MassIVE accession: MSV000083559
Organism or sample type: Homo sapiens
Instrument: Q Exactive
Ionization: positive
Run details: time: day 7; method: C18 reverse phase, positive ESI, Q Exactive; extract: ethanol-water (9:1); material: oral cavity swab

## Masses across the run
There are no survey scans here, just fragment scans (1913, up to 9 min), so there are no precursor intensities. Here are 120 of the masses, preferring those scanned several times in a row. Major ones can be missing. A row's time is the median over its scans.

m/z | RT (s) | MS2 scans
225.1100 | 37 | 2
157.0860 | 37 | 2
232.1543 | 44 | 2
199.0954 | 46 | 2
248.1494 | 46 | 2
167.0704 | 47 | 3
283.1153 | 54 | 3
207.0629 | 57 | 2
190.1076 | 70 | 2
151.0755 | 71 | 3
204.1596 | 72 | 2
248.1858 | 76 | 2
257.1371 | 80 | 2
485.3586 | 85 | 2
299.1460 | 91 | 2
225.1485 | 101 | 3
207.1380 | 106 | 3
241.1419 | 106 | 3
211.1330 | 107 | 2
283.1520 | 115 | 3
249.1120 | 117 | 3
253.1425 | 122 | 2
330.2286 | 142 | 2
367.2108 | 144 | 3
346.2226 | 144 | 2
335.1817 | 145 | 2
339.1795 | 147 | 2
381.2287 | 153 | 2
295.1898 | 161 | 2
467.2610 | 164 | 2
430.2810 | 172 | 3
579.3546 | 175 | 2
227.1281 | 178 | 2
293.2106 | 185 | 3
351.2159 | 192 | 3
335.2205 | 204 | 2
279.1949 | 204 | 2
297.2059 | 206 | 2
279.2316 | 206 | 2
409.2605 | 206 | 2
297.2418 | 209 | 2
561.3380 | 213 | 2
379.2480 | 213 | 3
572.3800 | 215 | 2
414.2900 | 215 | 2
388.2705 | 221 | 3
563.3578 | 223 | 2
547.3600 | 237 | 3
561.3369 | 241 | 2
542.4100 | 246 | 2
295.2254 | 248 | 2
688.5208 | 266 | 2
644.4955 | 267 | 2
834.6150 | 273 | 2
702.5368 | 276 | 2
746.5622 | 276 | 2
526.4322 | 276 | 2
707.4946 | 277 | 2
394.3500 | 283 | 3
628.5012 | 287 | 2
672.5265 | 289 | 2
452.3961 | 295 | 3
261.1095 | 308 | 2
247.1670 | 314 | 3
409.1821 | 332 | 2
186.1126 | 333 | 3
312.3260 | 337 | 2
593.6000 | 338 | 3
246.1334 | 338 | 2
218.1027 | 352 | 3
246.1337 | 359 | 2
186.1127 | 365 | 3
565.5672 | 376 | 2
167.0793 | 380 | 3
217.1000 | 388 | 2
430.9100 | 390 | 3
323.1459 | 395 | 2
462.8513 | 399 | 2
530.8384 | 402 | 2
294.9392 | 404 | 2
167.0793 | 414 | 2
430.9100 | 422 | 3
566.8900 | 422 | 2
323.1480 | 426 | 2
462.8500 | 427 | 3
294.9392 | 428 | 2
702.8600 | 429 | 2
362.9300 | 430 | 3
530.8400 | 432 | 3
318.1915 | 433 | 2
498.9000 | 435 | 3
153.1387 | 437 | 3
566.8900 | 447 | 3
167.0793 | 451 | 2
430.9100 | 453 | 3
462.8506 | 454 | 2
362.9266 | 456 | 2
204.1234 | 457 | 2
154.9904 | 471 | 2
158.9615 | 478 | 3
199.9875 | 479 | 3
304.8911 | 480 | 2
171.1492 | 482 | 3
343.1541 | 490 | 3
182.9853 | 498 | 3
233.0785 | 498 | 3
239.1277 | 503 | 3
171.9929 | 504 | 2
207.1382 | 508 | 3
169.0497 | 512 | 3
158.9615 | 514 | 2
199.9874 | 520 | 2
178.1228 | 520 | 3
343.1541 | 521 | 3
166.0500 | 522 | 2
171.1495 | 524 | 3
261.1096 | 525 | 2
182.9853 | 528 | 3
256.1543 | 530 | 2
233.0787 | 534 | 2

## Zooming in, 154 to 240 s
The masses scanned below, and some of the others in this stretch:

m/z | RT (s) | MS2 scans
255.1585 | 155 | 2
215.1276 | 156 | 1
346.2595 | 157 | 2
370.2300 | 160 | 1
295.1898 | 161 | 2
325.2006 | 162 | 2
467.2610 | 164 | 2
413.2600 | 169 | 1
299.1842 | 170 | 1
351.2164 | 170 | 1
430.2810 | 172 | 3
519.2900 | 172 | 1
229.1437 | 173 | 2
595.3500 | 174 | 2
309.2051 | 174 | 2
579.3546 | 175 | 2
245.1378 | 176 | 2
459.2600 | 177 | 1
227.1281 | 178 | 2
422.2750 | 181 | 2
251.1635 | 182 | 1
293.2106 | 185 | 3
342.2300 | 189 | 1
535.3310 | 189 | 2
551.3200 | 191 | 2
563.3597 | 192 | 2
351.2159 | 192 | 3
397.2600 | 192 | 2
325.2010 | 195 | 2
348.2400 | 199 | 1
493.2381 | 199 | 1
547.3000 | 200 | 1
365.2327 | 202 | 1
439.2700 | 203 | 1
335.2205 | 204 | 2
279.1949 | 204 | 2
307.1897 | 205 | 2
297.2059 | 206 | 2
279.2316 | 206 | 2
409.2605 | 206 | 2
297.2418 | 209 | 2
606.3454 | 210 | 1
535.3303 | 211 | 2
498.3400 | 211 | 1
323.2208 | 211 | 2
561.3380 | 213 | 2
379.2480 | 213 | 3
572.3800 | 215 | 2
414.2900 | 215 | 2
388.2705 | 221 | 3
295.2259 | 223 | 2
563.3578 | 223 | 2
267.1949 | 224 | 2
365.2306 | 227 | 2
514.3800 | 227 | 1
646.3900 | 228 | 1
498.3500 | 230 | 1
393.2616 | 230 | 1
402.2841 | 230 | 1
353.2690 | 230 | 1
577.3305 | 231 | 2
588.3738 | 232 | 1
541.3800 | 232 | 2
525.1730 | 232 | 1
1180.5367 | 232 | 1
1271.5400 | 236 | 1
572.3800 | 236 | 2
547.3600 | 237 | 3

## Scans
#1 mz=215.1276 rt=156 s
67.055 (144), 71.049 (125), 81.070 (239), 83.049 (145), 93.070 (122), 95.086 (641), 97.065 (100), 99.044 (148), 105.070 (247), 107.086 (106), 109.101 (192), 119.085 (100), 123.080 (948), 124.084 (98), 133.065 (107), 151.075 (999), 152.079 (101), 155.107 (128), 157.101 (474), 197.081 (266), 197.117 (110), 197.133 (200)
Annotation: C11H19O4+; most likely C11H18O4 as [M+H]+. No structure assigned. (p = 0.89).
Assigned peaks: 197.117: C11H17O3+; 155.107: C9H15O2+; 151.075: C9H11O2+; 133.065: C9H9O+; 119.085: C9H11+; 109.101: C8H13+; 107.086: C8H11+; 105.070: C8H9+; 99.044: C5H7O2+; 97.065: C6H9O+; 95.086: C7H11+; 93.070: C7H9+; 83.049: C5H7O+; 81.070: C6H9+; 71.049: C4H7O+; 67.055: C5H7+

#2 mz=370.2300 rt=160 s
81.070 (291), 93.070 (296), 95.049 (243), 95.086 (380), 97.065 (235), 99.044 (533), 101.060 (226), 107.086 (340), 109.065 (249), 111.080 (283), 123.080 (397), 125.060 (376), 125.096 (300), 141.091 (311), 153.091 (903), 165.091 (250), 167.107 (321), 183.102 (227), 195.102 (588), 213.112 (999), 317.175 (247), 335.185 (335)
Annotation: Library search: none. No formula scored well. Low-mass fragments fit 141.091 C8H13O2+, 125.060 C7H9O2+, 111.080 C7H11O+, 109.065 C7H9O+, 107.086 C8H11+, 101.060 C5H9O2+, 99.044 C5H7O2+, 97.065 C6H9O+, 95.086 C7H11+, 95.049 C6H7O+, 93.070 C7H9+, 81.070 C6H9+.

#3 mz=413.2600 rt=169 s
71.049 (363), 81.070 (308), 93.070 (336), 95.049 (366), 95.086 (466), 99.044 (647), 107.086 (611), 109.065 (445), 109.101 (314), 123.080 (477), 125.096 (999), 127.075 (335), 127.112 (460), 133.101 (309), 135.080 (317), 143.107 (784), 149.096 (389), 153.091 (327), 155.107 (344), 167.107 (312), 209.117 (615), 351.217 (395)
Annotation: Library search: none. No formula scored well. Low-mass fragments fit 149.096 C10H13O+, 143.107 C8H15O2+, 133.101 C10H13+, 127.112 C8H15O+, 127.075 C7H11O2+, 109.101 C8H13+, 109.065 C7H9O+, 107.086 C8H11+, 99.044 C5H7O2+, 95.086 C7H11+, 95.049 C6H7O+, 93.070 C7H9+, 81.070 C6H9+, 71.049 C4H7O+.

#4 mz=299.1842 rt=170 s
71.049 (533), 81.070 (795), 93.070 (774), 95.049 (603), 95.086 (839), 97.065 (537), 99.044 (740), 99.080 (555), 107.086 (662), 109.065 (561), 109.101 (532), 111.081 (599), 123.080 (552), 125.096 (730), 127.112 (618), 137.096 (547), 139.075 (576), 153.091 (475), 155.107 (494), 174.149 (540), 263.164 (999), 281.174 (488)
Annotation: C16H27O5+; most likely C16H26O5 as [M+H]+. No structure assigned. (p = 0.78).
Assigned peaks: 281.174: C16H25O4+; 263.164: C16H23O3+; 155.107: C9H15O2+; 153.091: C9H13O2+; 139.075: C8H11O2+; 137.096: C9H13O+; 127.112: C8H15O+; 111.081: C7H11O+; 109.101: C8H13+; 109.065: C7H9O+; 107.086: C8H11+; 99.080: C6H11O+; 99.044: C5H7O2+; 97.065: C6H9O+; 95.086: C7H11+; 95.049: C6H7O+; 93.070: C7H9+; 81.070: C6H9+; 71.049: C4H7O+

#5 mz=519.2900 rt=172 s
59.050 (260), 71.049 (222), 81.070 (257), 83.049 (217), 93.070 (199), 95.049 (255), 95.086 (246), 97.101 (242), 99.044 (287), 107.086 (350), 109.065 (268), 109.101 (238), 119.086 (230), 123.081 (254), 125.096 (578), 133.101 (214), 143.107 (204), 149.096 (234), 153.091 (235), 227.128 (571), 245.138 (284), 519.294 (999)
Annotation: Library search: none. Tentative formulas, best first: C24H43N2O10+, score 0.16. Low-mass fragments fit 149.096 C10H13O+, 133.101 C10H13+, 119.086 C9H11+, 109.101 C8H13+, 109.065 C7H9O+, 107.086 C8H11+, 99.044 C5H7O2+, 97.101 C7H13+, 95.086 C7H11+, 95.049 C6H7O+, 93.070 C7H9+, 83.049 C5H7O+, 81.070 C6H9+, 71.049 C4H7O+, 59.050 C3H7O+.

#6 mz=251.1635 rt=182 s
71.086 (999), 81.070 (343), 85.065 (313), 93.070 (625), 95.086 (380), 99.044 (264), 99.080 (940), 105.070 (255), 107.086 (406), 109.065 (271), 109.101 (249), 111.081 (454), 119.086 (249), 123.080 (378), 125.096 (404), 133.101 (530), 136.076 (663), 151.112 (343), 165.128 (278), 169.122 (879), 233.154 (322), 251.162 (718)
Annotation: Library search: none. Tentative formulas, best first: C15H23O3+, score 0.88. If C15H23O3+: assigned product ions: 233.154 C15H21O2+, 169.122 C10H17O2+, 165.128 C11H17O+, 151.112 C10H15O+, 133.101 C10H13+, 119.086 C9H11+, 111.081 C7H11O+, 109.101 C8H13+, 109.065 C7H9O+, 107.086 C8H11+, 105.070 C8H9+, 99.080 C6H11O+, 99.044 C5H7O2+, 95.086 C7H11+, 93.070 C7H9+, 85.065 C5H9O+, 81.070 C6H9+, 71.086 C5H11+. Mass differences fit H2O to 233.154.

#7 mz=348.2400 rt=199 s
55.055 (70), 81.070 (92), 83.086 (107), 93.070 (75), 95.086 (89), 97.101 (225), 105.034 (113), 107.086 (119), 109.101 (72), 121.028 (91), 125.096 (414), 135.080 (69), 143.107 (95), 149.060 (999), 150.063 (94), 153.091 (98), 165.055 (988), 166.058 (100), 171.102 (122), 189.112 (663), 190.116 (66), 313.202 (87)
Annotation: C17H34NO6+; most likely C17H30O6 as [M+NH4]+. No structure assigned. (p = 0.87).
Assigned peaks: 313.202: C17H29O5+; 189.112: C9H17O4+; 171.102: C9H15O3+; 165.055: C9H9O3+; 153.091: C9H13O2+; 149.060: C9H9O2+; 143.107: C8H15O2+; 121.028: C7H5O2+; 109.101: C8H13+; 107.086: C8H11+; 105.034: C7H5O+; 97.101: C7H13+; 95.086: C7H11+; 93.070: C7H9+; 83.086: C6H11+; 81.070: C6H9+; 55.055: C4H7+

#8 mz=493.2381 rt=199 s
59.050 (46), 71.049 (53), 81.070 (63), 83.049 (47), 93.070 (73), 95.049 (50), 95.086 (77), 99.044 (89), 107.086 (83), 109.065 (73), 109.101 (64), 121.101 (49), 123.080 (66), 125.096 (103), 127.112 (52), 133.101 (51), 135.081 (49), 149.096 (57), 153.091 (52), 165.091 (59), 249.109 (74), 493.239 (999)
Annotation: C24H38NaO9+; most likely C24H38O9 as [M+Na]+. No structure assigned. A better scan would help confirm this. (p = 0.72).
Assigned peaks: 493.239: C24H38NaO9+ precursor; 249.109: C12H18NaO4+; 165.091: C10H13O2+; 153.091: C9H13O2+; 149.096: C10H13O+; 133.101: C10H13+; 127.112: C8H15O+; 121.101: C9H13+; 109.101: C8H13+; 109.065: C7H9O+; 107.086: C8H11+; 99.044: C5H7O2+; 95.086: C7H11+; 95.049: C6H7O+; 93.070: C7H9+; 83.049: C5H7O+; 81.070: C6H9+; 71.049: C4H7O+; 59.050: C3H7O+

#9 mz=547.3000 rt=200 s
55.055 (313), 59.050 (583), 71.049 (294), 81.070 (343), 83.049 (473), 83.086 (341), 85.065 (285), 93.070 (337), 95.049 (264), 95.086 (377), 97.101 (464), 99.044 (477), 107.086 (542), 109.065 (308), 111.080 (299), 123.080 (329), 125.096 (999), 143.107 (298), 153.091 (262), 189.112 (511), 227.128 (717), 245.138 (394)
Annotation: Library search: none. Tentative formulas, best first: C29H43N2O8+, score 0.08. Low-mass fragments fit 143.107 C8H15O2+, 111.080 C7H11O+, 109.065 C7H9O+, 107.086 C8H11+, 99.044 C5H7O2+, 97.101 C7H13+, 95.086 C7H11+, 95.049 C6H7O+, 93.070 C7H9+, 85.065 C5H9O+, 83.086 C6H11+, 83.049 C5H7O+, 81.070 C6H9+, 71.049 C4H7O+, 59.050 C3H7O+, 55.055 C4H7+.

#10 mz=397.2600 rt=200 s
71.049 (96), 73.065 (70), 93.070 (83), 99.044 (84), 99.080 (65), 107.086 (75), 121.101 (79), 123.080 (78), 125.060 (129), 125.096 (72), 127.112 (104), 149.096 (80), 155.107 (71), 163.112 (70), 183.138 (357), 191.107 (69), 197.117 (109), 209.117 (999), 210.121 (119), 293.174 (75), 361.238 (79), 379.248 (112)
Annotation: C22H37O6+; most likely C22H36O6 as [M+H]+. No structure assigned. (p = 0.76).
Assigned peaks: 379.248: C22H35O5+; 361.238: C22H33O4+; 293.174: C17H25O4+; 209.117: C12H17O3+; 197.117: C11H17O3+; 191.107: C12H15O2+; 183.138: C11H19O2+; 163.112: C11H15O+; 155.107: C9H15O2+; 149.096: C10H13O+; 127.112: C8H15O+; 125.060: C7H9O2+; 121.101: C9H13+; 107.086: C8H11+; 99.080: C6H11O+; 99.044: C5H7O2+; 93.070: C7H9+; 73.065: C4H9O+; 71.049: C4H7O+

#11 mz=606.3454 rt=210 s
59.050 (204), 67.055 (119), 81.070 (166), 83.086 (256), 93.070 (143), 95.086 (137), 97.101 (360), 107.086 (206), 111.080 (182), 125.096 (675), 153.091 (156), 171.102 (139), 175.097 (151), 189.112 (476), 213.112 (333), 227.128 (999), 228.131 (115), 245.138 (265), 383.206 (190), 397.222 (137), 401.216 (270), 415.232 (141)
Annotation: Tentative composition C29H52NO12+.
Assigned peaks: 415.232: C21H35O8+; 401.216: C20H33O8+; 397.222: C21H33O7+; 383.206: C20H31O7+; 245.138: C12H21O5+; 227.128: C12H19O4+; 213.112: C11H17O4+; 189.112: C9H17O4+; 175.097: C8H15O4+; 171.102: C9H15O3+; 153.091: C9H13O2+; 111.080: C7H11O+; 107.086: C8H11+; 97.101: C7H13+; 95.086: C7H11+; 93.070: C7H9+; 83.086: C6H11+; 81.070: C6H9+; 67.055: C5H7+; 59.050: C3H7O+

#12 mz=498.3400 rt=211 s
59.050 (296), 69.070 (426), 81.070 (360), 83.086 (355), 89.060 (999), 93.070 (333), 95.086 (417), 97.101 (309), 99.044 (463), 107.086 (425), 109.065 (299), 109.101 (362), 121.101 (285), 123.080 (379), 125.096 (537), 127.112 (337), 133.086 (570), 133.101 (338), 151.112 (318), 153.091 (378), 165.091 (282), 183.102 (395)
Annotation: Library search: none. Tentative formulas, best first: C25H49NNaO7+, score 0.15. Low-mass fragments fit 151.112 C10H15O+, 133.101 C10H13+, 133.086 C6H13O3+, 121.101 C9H13+, 109.101 C8H13+, 109.065 C7H9O+, 107.086 C8H11+, 99.044 C5H7O2+, 97.101 C7H13+, 95.086 C7H11+, 93.070 C7H9+, 89.060 C4H9O2+, 83.086 C6H11+, 81.070 C6H9+, 69.070 C5H9+, 59.050 C3H7O+.

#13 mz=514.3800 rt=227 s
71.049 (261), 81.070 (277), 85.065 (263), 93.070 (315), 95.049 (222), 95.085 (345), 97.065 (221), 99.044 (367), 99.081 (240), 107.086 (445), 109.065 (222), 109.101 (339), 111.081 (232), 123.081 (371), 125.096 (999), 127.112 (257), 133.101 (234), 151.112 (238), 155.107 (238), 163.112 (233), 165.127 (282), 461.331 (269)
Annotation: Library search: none. No formula scored well. Low-mass fragments fit 155.107 C9H15O2+, 133.101 C10H13+, 127.112 C8H15O+, 111.081 C7H11O+, 109.101 C8H13+, 109.065 C7H9O+, 107.086 C8H11+, 99.081 C6H11O+, 99.044 C5H7O2+, 97.065 C6H9O+, 95.085 C7H11+, 95.049 C6H7O+, 93.070 C7H9+, 85.065 C5H9O+, 81.070 C6H9+, 71.049 C4H7O+.

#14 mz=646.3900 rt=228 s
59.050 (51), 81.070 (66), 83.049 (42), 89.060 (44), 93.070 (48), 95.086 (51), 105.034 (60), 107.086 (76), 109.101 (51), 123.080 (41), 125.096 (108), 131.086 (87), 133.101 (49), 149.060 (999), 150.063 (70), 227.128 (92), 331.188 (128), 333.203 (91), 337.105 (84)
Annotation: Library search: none. No formula scored well. Low-mass fragments fit 131.086 C10H11+, 109.101 C8H13+, 107.086 C8H11+, 95.086 C7H11+, 81.070 C6H9+, 59.050 C3H7O+.

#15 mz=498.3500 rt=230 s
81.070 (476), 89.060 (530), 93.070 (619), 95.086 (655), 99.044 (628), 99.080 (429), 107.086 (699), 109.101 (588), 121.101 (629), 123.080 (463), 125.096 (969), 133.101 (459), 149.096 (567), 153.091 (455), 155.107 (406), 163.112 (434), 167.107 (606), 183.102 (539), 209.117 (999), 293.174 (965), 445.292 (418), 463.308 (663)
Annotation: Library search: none. No formula scored well. Low-mass fragments fit 155.107 C9H15O2+, 149.096 C10H13O+, 133.101 C10H13+, 121.101 C9H13+, 109.101 C8H13+, 107.086 C8H11+, 99.080 C6H11O+, 95.086 C7H11+, 93.070 C7H9+, 89.060 C4H9O2+, 81.070 C6H9+.

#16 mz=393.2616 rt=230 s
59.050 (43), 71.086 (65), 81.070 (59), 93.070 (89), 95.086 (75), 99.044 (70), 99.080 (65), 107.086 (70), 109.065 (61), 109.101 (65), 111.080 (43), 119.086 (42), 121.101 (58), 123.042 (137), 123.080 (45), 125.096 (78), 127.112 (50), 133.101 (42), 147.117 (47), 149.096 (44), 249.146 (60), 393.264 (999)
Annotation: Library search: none. Tentative formulas, best first: C21H38NaO5+, score 0.17. Low-mass fragments fit 149.096 C10H13O+, 147.117 C11H15+, 133.101 C10H13+, 127.112 C8H15O+, 121.101 C9H13+, 119.086 C9H11+, 111.080 C7H11O+, 109.101 C8H13+, 109.065 C7H9O+, 107.086 C8H11+, 99.080 C6H11O+, 99.044 C5H7O2+, 95.086 C7H11+, 93.070 C7H9+, 81.070 C6H9+, 71.086 C5H11+, 59.050 C3H7O+.

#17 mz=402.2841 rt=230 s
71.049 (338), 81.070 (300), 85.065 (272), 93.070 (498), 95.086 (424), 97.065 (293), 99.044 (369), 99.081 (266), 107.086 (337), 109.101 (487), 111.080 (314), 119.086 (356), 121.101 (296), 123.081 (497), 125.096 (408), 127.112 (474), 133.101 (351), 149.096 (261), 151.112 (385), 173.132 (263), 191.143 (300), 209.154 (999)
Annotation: C21H40NO6+; most likely C21H36O6 as [M+NH4]+. No structure assigned. (p = 0.81).
Assigned peaks: 209.154: C13H21O2+; 191.143: C13H19O+; 173.132: C13H17+; 151.112: C10H15O+; 149.096: C10H13O+; 133.101: C10H13+; 127.112: C8H15O+; 121.101: C9H13+; 119.086: C9H11+; 111.080: C7H11O+; 109.101: C8H13+; 107.086: C8H11+; 99.081: C6H11O+; 99.044: C5H7O2+; 97.065: C6H9O+; 95.086: C7H11+; 93.070: C7H9+; 85.065: C5H9O+; 81.070: C6H9+; 71.049: C4H7O+
Ranked candidates for C21H36O6 [M+NH4]+: CCC1OC(=O)C(C)C(=O)C(C)C(O)C(C)CC(C)C(=O)C(C)C(O)C1C, p=0.14; CCCC1OC(=O)C(C)C(O)C(C)C(=O)C(C)CCC(=O)C(C)C(O)C1C, p=0.09; other, p=0.77

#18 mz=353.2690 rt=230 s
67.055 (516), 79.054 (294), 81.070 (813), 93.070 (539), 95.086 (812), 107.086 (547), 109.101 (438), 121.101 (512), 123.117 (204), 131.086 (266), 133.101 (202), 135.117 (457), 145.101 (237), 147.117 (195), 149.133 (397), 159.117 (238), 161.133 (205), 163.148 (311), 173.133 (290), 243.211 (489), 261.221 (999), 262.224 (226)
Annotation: Tentatively the lipid MG 18:3 (C21H36O4, [M+H]+). (p = 0.57).
Assigned peaks: 261.221: C18H29O+; 243.211: C18H27+; 173.133: C13H17+; 163.148: C12H19+; 161.133: C12H17+; 159.117: C12H15+; 149.133: C11H17+; 147.117: C11H15+; 145.101: C11H13+; 135.117: C10H15+; 133.101: C10H13+; 131.086: C10H11+; 123.117: C9H15+; 121.101: C9H13+; 109.101: C8H13+; 107.086: C8H11+; 95.086: C7H11+; 93.070: C7H9+; 81.070: C6H9+; 79.054: C6H7+; 67.055: C5H7+

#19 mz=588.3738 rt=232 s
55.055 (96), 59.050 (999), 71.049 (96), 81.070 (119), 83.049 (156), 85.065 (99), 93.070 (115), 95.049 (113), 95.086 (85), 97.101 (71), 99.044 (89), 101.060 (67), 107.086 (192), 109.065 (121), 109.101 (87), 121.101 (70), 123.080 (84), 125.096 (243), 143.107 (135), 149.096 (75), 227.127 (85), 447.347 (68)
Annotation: C30H54NO10+; most likely C30H50O10 as [M+NH4]+. No structure assigned. (p = 0.86).
Assigned peaks: 447.347: C28H47O4+; 227.127: C12H19O4+; 149.096: C10H13O+; 143.107: C8H15O2+; 121.101: C9H13+; 109.101: C8H13+; 109.065: C7H9O+; 107.086: C8H11+; 101.060: C5H9O2+; 99.044: C5H7O2+; 97.101: C7H13+; 95.086: C7H11+; 95.049: C6H7O+; 93.070: C7H9+; 85.065: C5H9O+; 83.049: C5H7O+; 81.070: C6H9+; 71.049: C4H7O+; 59.050: C3H7O+; 55.055: C4H7+

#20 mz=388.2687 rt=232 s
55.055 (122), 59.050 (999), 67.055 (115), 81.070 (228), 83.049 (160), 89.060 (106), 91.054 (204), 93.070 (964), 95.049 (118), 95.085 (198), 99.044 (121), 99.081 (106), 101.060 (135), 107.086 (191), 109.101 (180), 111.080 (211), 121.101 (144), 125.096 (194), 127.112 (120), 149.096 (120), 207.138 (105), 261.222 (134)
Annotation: C20H38NO6+; most likely C20H34O6 as [M+NH4]+. No structure assigned. (p = 0.82).
Assigned peaks: 261.222: C18H29O+; 207.138: C13H19O2+; 149.096: C10H13O+; 127.112: C8H15O+; 121.101: C9H13+; 111.080: C7H11O+; 109.101: C8H13+; 107.086: C8H11+; 101.060: C5H9O2+; 99.081: C6H11O+; 99.044: C5H7O2+; 95.085: C7H11+; 95.049: C6H7O+; 93.070: C7H9+; 91.054: C7H7+; 89.060: C4H9O2+; 83.049: C5H7O+; 81.070: C6H9+; 67.055: C5H7+; 59.050: C3H7O+; 55.055: C4H7+

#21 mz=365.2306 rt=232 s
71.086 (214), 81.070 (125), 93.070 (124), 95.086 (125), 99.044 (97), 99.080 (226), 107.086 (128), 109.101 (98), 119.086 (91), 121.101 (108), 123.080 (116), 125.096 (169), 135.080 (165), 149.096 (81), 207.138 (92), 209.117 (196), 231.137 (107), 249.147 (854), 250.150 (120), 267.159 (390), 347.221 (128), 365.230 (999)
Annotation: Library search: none. No formula scored well. Mass differences fit H2O to 347.221. Low-mass fragments fit 121.101 C9H13+, 119.086 C9H11+, 109.101 C8H13+, 107.086 C8H11+, 99.080 C6H11O+, 99.044 C5H7O2+, 95.086 C7H11+, 93.070 C7H9+, 81.070 C6H9+, 71.086 C5H11+.

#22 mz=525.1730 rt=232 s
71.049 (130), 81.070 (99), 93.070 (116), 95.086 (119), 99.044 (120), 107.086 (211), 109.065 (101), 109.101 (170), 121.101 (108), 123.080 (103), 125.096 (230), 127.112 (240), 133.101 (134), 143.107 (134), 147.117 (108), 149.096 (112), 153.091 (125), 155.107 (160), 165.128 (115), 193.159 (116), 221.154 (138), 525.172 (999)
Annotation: Tentative composition C26H30NaO10+. This ion alone may not settle the call. (p = 0.72).
Assigned peaks: 525.172: C26H30NaO10+ precursor; 221.154: C14H21O2+; 193.159: C13H21O+; 165.128: C11H17O+; 155.107: C9H15O2+; 153.091: C9H13O2+; 149.096: C10H13O+; 147.117: C11H15+; 143.107: C8H15O2+; 133.101: C10H13+; 127.112: C8H15O+; 121.101: C9H13+; 109.101: C8H13+; 109.065: C7H9O+; 107.086: C8H11+; 99.044: C5H7O2+; 95.086: C7H11+; 93.070: C7H9+; 81.070: C6H9+; 71.049: C4H7O+

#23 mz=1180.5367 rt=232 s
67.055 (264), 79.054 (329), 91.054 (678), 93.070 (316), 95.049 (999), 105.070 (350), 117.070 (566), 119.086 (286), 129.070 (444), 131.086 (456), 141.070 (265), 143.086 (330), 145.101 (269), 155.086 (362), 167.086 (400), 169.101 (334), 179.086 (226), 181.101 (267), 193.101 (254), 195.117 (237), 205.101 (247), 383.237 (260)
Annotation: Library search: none. No formula scored well. Low-mass fragments fit 169.101 C13H13+, 155.086 C12H11+, 145.101 C11H13+, 143.086 C11H11+, 141.070 C11H9+, 131.086 C10H11+, 129.070 C10H9+, 119.086 C9H11+, 117.070 C9H9+, 105.070 C8H9+, 93.070 C7H9+, 91.054 C7H7+, 79.054 C6H7+, 67.055 C5H7+.

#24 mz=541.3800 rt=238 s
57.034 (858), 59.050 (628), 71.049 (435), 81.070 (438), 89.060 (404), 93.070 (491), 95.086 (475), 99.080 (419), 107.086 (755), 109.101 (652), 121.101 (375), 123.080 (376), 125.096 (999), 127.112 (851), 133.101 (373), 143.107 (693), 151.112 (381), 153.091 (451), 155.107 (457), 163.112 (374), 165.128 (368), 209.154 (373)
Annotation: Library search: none. No formula scored well. Low-mass fragments fit 165.128 C11H17O+, 155.107 C9H15O2+, 143.107 C8H15O2+, 133.101 C10H13+, 127.112 C8H15O+, 121.101 C9H13+, 109.101 C8H13+, 107.086 C8H11+, 99.080 C6H11O+, 95.086 C7H11+, 93.070 C7H9+, 89.060 C4H9O2+, 81.070 C6H9+, 71.049 C4H7O+, 59.050 C3H7O+, 57.034 C3H5O+.

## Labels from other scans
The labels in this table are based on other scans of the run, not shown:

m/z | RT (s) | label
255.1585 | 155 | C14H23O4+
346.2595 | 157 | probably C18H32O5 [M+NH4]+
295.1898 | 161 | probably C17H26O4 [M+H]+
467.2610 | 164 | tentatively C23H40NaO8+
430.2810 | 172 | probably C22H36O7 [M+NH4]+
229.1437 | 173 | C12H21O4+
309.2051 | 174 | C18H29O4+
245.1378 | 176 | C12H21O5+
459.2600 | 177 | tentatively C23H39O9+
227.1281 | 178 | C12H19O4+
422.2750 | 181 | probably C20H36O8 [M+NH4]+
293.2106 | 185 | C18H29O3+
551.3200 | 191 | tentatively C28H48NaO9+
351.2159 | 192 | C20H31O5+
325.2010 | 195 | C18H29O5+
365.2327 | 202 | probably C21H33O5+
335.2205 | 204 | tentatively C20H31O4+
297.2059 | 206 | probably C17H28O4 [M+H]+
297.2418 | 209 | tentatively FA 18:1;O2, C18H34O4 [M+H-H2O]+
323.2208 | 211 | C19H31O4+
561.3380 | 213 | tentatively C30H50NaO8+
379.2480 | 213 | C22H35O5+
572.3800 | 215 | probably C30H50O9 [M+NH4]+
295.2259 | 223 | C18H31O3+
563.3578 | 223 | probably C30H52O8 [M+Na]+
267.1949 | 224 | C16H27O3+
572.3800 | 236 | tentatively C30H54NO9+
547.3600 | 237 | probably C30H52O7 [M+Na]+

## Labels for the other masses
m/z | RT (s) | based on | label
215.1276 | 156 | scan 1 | probably C11H18O4 [M+H]+
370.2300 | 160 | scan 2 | no label
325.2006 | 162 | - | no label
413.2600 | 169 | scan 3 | no label
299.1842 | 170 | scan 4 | probably C16H26O5 [M+H]+
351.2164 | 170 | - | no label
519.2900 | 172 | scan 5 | no label
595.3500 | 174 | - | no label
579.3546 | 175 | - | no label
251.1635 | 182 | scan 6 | no label
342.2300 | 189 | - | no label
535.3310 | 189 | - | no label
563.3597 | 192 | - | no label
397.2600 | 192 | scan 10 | probably C22H36O6 [M+H]+
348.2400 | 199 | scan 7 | probably C17H30O6 [M+NH4]+
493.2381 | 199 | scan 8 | probably C24H38O9 [M+Na]+
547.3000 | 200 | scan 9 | no label
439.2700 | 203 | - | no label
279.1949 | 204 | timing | probably [M+H-H2O]+ of the molecule that gives 297.2059 (C17H28O4)
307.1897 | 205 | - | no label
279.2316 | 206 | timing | probably [M+H-2H2O]+ of the molecule that gives 297.2418 (tentatively FA 18:1;O2)
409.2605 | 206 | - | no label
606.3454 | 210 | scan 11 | tentatively C29H52NO12+
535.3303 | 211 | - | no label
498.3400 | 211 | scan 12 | no label
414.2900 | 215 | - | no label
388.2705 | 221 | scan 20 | probably C20H34O6 [M+NH4]+
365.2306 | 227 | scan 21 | no label
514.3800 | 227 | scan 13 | no label
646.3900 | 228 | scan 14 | no label
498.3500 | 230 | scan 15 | no label
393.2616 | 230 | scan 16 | no label
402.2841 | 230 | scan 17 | probably C21H36O6 [M+NH4]+
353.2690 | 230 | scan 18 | tentatively MG 18:3, C21H36O4 [M+H]+
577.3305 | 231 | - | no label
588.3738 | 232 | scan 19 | probably C30H50O10 [M+NH4]+
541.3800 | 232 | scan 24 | no label
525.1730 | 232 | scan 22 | tentatively C26H30NaO10+
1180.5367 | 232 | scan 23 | no label
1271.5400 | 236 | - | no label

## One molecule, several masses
- At 206 s, 2 masses probably come from one molecule, C17H28O4: 297.2059 [M+H]+ and 279.1949 [M+H-H2O]+.
- At 209 s, 2 masses probably come from one molecule, tentatively FA 18:1;O2 (C18H34O4): 297.2418 [M+H-H2O]+ and 279.2316 [M+H-2H2O]+.